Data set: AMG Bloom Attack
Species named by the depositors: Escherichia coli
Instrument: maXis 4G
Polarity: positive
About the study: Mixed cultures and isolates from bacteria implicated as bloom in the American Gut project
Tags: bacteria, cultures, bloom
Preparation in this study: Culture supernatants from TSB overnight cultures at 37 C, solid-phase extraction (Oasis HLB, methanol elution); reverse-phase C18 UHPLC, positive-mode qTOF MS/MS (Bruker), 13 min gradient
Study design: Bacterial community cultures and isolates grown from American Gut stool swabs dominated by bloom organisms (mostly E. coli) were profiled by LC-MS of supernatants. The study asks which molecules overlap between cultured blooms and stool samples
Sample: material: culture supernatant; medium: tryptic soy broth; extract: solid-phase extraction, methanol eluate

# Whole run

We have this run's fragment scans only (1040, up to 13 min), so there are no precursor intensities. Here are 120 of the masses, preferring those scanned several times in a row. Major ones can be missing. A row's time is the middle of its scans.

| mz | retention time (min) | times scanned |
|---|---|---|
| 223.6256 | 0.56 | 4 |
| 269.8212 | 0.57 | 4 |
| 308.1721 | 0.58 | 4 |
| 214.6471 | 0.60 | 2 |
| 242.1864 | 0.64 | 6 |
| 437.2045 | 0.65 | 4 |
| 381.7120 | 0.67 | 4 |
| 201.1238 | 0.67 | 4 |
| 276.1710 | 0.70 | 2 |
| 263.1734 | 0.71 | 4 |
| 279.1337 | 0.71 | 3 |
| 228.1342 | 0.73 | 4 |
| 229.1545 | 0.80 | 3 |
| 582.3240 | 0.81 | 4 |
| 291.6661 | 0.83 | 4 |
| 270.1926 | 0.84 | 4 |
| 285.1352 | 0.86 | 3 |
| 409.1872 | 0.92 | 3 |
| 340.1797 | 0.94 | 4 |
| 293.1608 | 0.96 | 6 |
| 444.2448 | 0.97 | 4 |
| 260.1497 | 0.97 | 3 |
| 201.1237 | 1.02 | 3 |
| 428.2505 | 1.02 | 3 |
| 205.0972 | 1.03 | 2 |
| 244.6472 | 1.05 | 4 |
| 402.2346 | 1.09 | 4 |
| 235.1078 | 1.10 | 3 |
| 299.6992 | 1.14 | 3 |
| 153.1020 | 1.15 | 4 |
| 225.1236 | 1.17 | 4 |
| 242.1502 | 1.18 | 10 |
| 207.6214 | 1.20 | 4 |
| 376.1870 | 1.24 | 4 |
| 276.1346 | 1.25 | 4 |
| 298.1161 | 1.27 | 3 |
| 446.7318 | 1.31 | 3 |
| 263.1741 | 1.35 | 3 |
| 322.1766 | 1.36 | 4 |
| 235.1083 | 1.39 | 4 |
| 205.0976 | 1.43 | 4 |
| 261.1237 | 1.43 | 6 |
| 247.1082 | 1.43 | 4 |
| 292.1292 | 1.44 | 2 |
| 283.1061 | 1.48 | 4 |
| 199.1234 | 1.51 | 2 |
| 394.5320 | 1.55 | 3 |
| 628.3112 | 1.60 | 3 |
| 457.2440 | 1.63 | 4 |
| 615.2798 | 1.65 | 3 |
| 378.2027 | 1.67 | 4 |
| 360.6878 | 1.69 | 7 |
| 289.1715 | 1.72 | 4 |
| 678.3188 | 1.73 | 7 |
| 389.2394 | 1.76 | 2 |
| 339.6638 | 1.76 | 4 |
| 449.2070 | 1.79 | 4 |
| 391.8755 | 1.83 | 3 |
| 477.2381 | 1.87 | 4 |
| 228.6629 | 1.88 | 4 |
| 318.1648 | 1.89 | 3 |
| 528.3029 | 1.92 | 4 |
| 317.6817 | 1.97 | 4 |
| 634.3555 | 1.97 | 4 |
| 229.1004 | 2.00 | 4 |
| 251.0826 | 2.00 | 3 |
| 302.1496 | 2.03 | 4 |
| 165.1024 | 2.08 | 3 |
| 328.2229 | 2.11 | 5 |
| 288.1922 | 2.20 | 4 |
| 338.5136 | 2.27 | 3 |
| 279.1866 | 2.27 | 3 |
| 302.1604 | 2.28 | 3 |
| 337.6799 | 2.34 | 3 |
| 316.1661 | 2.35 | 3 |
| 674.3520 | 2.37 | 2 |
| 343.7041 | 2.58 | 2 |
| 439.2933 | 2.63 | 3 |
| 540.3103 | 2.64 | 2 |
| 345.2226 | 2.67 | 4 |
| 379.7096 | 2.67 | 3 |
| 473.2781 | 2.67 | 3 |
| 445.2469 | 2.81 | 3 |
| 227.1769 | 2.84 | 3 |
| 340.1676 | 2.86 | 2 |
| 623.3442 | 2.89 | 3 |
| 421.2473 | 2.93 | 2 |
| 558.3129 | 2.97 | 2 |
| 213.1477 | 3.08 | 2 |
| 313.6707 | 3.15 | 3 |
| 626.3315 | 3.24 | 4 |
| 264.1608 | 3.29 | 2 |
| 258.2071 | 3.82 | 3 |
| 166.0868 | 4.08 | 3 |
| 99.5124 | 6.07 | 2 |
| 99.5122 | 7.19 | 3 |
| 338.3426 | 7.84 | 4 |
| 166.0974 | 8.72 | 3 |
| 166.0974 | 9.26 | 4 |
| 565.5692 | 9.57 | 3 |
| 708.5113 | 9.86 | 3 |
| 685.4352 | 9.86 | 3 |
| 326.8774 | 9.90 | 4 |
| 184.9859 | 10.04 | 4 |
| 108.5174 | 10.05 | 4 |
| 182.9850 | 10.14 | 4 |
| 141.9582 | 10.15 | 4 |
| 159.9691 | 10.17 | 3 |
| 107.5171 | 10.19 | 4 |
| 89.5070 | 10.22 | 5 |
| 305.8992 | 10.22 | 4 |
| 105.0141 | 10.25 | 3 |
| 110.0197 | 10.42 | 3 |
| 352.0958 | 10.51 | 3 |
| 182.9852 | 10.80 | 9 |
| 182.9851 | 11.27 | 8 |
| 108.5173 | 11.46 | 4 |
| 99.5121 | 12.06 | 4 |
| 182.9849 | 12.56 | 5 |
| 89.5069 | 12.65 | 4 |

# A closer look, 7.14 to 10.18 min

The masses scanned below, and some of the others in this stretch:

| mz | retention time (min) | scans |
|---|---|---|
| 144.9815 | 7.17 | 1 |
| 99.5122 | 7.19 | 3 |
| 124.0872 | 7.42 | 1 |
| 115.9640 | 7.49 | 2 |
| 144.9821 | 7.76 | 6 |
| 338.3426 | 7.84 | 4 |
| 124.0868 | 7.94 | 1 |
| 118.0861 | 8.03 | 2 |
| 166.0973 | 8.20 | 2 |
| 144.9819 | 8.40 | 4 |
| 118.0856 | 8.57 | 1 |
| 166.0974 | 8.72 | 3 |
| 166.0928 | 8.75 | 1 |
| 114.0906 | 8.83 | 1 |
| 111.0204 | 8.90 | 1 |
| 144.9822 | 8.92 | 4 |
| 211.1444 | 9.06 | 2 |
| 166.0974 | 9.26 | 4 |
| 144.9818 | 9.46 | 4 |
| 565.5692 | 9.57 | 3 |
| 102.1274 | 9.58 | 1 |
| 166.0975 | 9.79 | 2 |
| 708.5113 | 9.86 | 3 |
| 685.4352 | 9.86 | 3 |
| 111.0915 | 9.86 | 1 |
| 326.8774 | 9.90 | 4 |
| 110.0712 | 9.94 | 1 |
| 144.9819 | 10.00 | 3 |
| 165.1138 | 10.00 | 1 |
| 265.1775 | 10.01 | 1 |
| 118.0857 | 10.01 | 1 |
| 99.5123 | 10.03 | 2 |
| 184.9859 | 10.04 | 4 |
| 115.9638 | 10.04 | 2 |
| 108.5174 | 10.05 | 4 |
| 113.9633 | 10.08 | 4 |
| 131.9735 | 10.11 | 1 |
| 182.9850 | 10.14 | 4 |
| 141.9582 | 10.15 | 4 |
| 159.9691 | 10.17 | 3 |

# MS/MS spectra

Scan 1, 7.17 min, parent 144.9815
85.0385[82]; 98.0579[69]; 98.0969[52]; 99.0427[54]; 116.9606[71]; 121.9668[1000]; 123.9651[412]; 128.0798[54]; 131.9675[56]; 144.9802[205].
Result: Ion formula probably C2H7ClO3P+. A better scan would help confirm this. Much of the strong signal is not assigned to this ion.

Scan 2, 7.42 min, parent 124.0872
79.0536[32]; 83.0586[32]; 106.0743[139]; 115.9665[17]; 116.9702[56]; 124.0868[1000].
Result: Ion formula probably C6H10N3+.

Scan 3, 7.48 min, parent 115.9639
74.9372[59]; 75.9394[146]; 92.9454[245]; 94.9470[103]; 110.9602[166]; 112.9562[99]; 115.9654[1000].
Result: Likely inorganic or metal-containing ion. A better scan would help confirm this.

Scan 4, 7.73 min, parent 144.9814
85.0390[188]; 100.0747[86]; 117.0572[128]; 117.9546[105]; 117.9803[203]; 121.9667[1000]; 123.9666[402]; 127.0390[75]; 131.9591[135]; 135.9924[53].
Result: Likely inorganic or metal-containing ion.

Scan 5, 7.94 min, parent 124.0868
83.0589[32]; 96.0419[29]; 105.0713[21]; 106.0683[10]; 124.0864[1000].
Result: Ion formula probably C6H10N3+.

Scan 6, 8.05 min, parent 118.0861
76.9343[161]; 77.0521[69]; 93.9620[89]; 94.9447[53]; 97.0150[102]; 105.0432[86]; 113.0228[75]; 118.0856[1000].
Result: Ion formula probably C5H12NO2+.

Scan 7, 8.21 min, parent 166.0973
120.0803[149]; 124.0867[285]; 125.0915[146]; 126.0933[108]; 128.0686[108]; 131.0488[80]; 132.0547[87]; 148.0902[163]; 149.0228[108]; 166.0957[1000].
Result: Ion formula probably C8H12N3O+.

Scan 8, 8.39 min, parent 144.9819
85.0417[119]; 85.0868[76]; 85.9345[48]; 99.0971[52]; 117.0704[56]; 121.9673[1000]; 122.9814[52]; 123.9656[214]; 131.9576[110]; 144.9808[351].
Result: Likely inorganic or metal-containing ion.

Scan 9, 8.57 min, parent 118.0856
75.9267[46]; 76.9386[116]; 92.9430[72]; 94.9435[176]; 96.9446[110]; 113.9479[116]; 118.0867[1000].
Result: Ion formula C5H12NO2+; adduct and structure open. A better scan would help confirm this.

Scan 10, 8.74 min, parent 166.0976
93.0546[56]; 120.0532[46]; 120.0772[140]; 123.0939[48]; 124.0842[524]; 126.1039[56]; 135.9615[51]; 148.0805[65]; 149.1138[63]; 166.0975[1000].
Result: Ion formula probably C8H12N3O+. A better scan would help confirm this.

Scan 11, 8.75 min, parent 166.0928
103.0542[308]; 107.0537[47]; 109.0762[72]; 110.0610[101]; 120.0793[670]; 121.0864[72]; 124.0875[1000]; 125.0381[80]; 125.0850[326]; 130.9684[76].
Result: No confident formula. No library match.

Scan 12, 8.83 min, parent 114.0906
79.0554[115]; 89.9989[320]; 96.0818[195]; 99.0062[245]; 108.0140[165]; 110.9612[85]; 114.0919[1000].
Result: Ion formula C6H12NO+; adduct and structure open. A better scan would help confirm this.

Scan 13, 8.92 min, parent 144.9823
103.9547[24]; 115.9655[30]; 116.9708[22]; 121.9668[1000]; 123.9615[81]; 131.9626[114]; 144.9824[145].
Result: Likely inorganic or metal-containing ion.

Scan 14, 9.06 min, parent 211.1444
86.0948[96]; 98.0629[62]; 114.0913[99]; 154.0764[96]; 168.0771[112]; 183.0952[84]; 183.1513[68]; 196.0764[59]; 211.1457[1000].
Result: Ion formula C11H19N2O2+; adduct and structure open.

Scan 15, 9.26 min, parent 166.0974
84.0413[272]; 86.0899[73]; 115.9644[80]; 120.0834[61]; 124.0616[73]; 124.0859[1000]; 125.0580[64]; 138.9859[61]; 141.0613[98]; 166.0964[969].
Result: C8H12N3O+; most likely C8H11N3O as [M+H]+. No structure assigned. A better scan would help confirm this.
Possible structures for C8H11N3O [M+H]+ (probability):
- N-(2,5-dimethylpyrimidin-4-yl)acetamide, CC(=O)Nc1nc(C)ncc1C (in silico): 0.07
- CC(=O)Nc1cnc(C)nc1C (in silico): 0.06
- 1-(4,6-dimethyl-1,3,5-triazin-2-yl)propan-2-one, CC(=O)Cc1nc(C)nc(C)n1: 0.03
- none of these: 0.84
Assigned peaks:
- 124.0859 C6H10N3+
- 166.0964 precursor

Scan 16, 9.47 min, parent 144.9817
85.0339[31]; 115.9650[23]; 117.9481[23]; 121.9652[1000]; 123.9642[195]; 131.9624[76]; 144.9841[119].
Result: Likely inorganic or metal-containing ion.

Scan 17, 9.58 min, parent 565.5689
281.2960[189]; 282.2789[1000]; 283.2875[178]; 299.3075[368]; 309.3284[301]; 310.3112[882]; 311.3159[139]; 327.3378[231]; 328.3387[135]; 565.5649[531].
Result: Likely N-[2-(hexadecanoylamino)ethyl]octadecanamide, CCCCCCCCCCCCCCCCCC(=O)NCCNC(=O)CCCCCCCCCCCCCCC or a close isomer (C36H72N2O2, [M+H]+).
Assigned peaks:
- 281.2960 C18H37N2+
- 282.2789 C18H36NO+
- 299.3075 C18H39N2O+
- 309.3284 C20H41N2+
- 310.3112 C20H40NO+
- 327.3378 C20H43N2O+
- 565.5649 precursor

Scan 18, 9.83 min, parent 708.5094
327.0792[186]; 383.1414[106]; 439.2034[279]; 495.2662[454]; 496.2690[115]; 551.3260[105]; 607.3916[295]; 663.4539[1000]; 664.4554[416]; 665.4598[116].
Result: Neutral losses: C2H7N to 663.4539. Candidate ion formulas, none certain: C37H76NO7P2+, score 0.16. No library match.

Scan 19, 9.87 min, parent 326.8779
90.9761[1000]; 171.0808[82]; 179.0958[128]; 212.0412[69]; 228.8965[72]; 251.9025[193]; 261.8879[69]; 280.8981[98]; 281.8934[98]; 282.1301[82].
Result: Probably not a sample metabolite as such: salt cluster ion, C2H6O6Cl2Na4K+. A better scan would help confirm this.

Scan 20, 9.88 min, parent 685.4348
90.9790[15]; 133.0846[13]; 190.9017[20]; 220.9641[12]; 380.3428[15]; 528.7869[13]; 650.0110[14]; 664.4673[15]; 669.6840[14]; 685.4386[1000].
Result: Ion formula probably C42H63NaO4P+. Another ion of the same compound would help confirm this.

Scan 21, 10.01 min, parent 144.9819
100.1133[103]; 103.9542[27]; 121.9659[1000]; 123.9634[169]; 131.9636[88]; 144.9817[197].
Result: Likely inorganic or metal-containing ion.

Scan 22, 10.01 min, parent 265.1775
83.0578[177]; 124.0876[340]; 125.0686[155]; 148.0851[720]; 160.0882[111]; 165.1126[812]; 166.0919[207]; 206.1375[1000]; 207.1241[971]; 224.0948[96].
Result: Ion formula probably C12H21N6O+. Another ion of the same compound would help confirm this.
Assigned peaks:
- 124.0876 C6H10N3+
- 148.0851 C8H10N3+
- 165.1126 C8H13N4+
- 206.1375 C10H16N5+
- 207.1241 C10H15N4O+

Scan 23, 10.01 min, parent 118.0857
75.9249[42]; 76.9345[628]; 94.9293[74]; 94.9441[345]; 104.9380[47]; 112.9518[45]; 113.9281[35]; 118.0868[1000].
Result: Ion formula C5H12NO2+; adduct and structure open. A better scan would help confirm this.

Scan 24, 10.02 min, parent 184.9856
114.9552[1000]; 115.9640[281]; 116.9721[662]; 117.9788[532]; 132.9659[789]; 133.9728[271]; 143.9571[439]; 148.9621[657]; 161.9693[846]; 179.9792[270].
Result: Likely inorganic or metal-containing ion.

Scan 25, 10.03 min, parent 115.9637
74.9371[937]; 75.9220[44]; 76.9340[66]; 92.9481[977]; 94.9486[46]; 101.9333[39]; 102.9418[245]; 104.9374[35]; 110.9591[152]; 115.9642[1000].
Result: Likely inorganic or metal-containing ion.

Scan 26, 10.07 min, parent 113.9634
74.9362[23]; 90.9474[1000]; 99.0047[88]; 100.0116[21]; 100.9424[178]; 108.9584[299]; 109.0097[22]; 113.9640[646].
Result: Likely inorganic or metal-containing ion.

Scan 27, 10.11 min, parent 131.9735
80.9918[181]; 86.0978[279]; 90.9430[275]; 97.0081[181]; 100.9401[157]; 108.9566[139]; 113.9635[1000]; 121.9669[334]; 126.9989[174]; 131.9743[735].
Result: Likely inorganic or metal-containing ion. A better scan would help confirm this.

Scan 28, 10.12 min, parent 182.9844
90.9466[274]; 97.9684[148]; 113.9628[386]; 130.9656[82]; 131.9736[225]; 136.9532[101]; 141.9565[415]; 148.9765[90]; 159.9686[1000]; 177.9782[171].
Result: Likely inorganic or metal-containing ion.

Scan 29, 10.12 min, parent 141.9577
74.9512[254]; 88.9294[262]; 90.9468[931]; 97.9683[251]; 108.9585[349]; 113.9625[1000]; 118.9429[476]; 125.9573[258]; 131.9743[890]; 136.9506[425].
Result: Likely inorganic or metal-containing ion.

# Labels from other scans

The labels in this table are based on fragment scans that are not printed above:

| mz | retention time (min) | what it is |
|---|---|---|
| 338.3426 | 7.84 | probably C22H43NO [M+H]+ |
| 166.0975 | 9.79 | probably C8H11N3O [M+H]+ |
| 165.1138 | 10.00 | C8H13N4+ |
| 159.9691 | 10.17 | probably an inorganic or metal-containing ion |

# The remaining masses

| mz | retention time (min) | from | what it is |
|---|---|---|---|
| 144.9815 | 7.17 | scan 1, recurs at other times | tentatively C2H7ClO3P+ (the spectrum may be mixed) (perhaps background, or a peak's tail) |
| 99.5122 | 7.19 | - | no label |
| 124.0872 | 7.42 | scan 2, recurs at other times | tentatively C6H10N3+ (perhaps background, or a peak's tail) |
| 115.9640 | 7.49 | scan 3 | probably an inorganic or metal-containing ion |
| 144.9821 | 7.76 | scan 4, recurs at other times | probably an inorganic or metal-containing ion (perhaps background, or a peak's tail) |
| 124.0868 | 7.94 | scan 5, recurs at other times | tentatively C6H10N3+ (perhaps background, or a peak's tail) |
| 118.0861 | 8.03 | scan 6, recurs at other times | tentatively C5H12NO2+ (perhaps background, or a peak's tail) |
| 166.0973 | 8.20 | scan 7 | tentatively C8H12N3O+ |
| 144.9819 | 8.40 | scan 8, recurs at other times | probably an inorganic or metal-containing ion (perhaps background, or a peak's tail) |
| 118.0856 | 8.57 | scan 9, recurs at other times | probably C5H12NO2+ (perhaps background, or a peak's tail) |
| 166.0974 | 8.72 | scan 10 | tentatively C8H12N3O+ |
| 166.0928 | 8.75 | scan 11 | no label |
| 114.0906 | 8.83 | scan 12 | probably C6H12NO+ |
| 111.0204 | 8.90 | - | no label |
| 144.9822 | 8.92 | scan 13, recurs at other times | probably an inorganic or metal-containing ion (perhaps background, or a peak's tail) |
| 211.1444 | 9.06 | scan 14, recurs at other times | probably C11H19N2O2+ (perhaps background, or a peak's tail) |
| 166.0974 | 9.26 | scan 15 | probably C8H11N3O [M+H]+ |
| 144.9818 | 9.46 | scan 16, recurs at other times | probably an inorganic or metal-containing ion (perhaps background, or a peak's tail) |
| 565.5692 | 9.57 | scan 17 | likely N-[2-(hexadecanoylamino)ethyl]octadecanamide or an isomer, C36H72N2O2 [M+H]+, usually a lab contaminant |
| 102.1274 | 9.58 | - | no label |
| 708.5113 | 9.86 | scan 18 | no label |
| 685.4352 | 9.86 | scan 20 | tentatively C42H63NaO4P+ |
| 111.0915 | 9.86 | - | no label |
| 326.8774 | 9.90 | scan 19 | probably a salt cluster ion |
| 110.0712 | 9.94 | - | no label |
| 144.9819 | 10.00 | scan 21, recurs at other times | probably an inorganic or metal-containing ion (perhaps background, or a peak's tail) |
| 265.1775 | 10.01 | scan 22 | tentatively C12H21N6O+ |
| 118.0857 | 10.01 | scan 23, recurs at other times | probably C5H12NO2+ (perhaps background, or a peak's tail) |
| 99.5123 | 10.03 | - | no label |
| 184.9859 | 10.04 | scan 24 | probably an inorganic or metal-containing ion |
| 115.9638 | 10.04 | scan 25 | probably an inorganic or metal-containing ion |
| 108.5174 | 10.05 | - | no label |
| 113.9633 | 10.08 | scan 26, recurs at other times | probably an inorganic or metal-containing ion (perhaps background, or a peak's tail) |
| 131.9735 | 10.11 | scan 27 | probably an inorganic or metal-containing ion |
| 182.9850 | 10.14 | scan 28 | probably an inorganic or metal-containing ion |
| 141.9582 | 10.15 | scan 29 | probably an inorganic or metal-containing ion |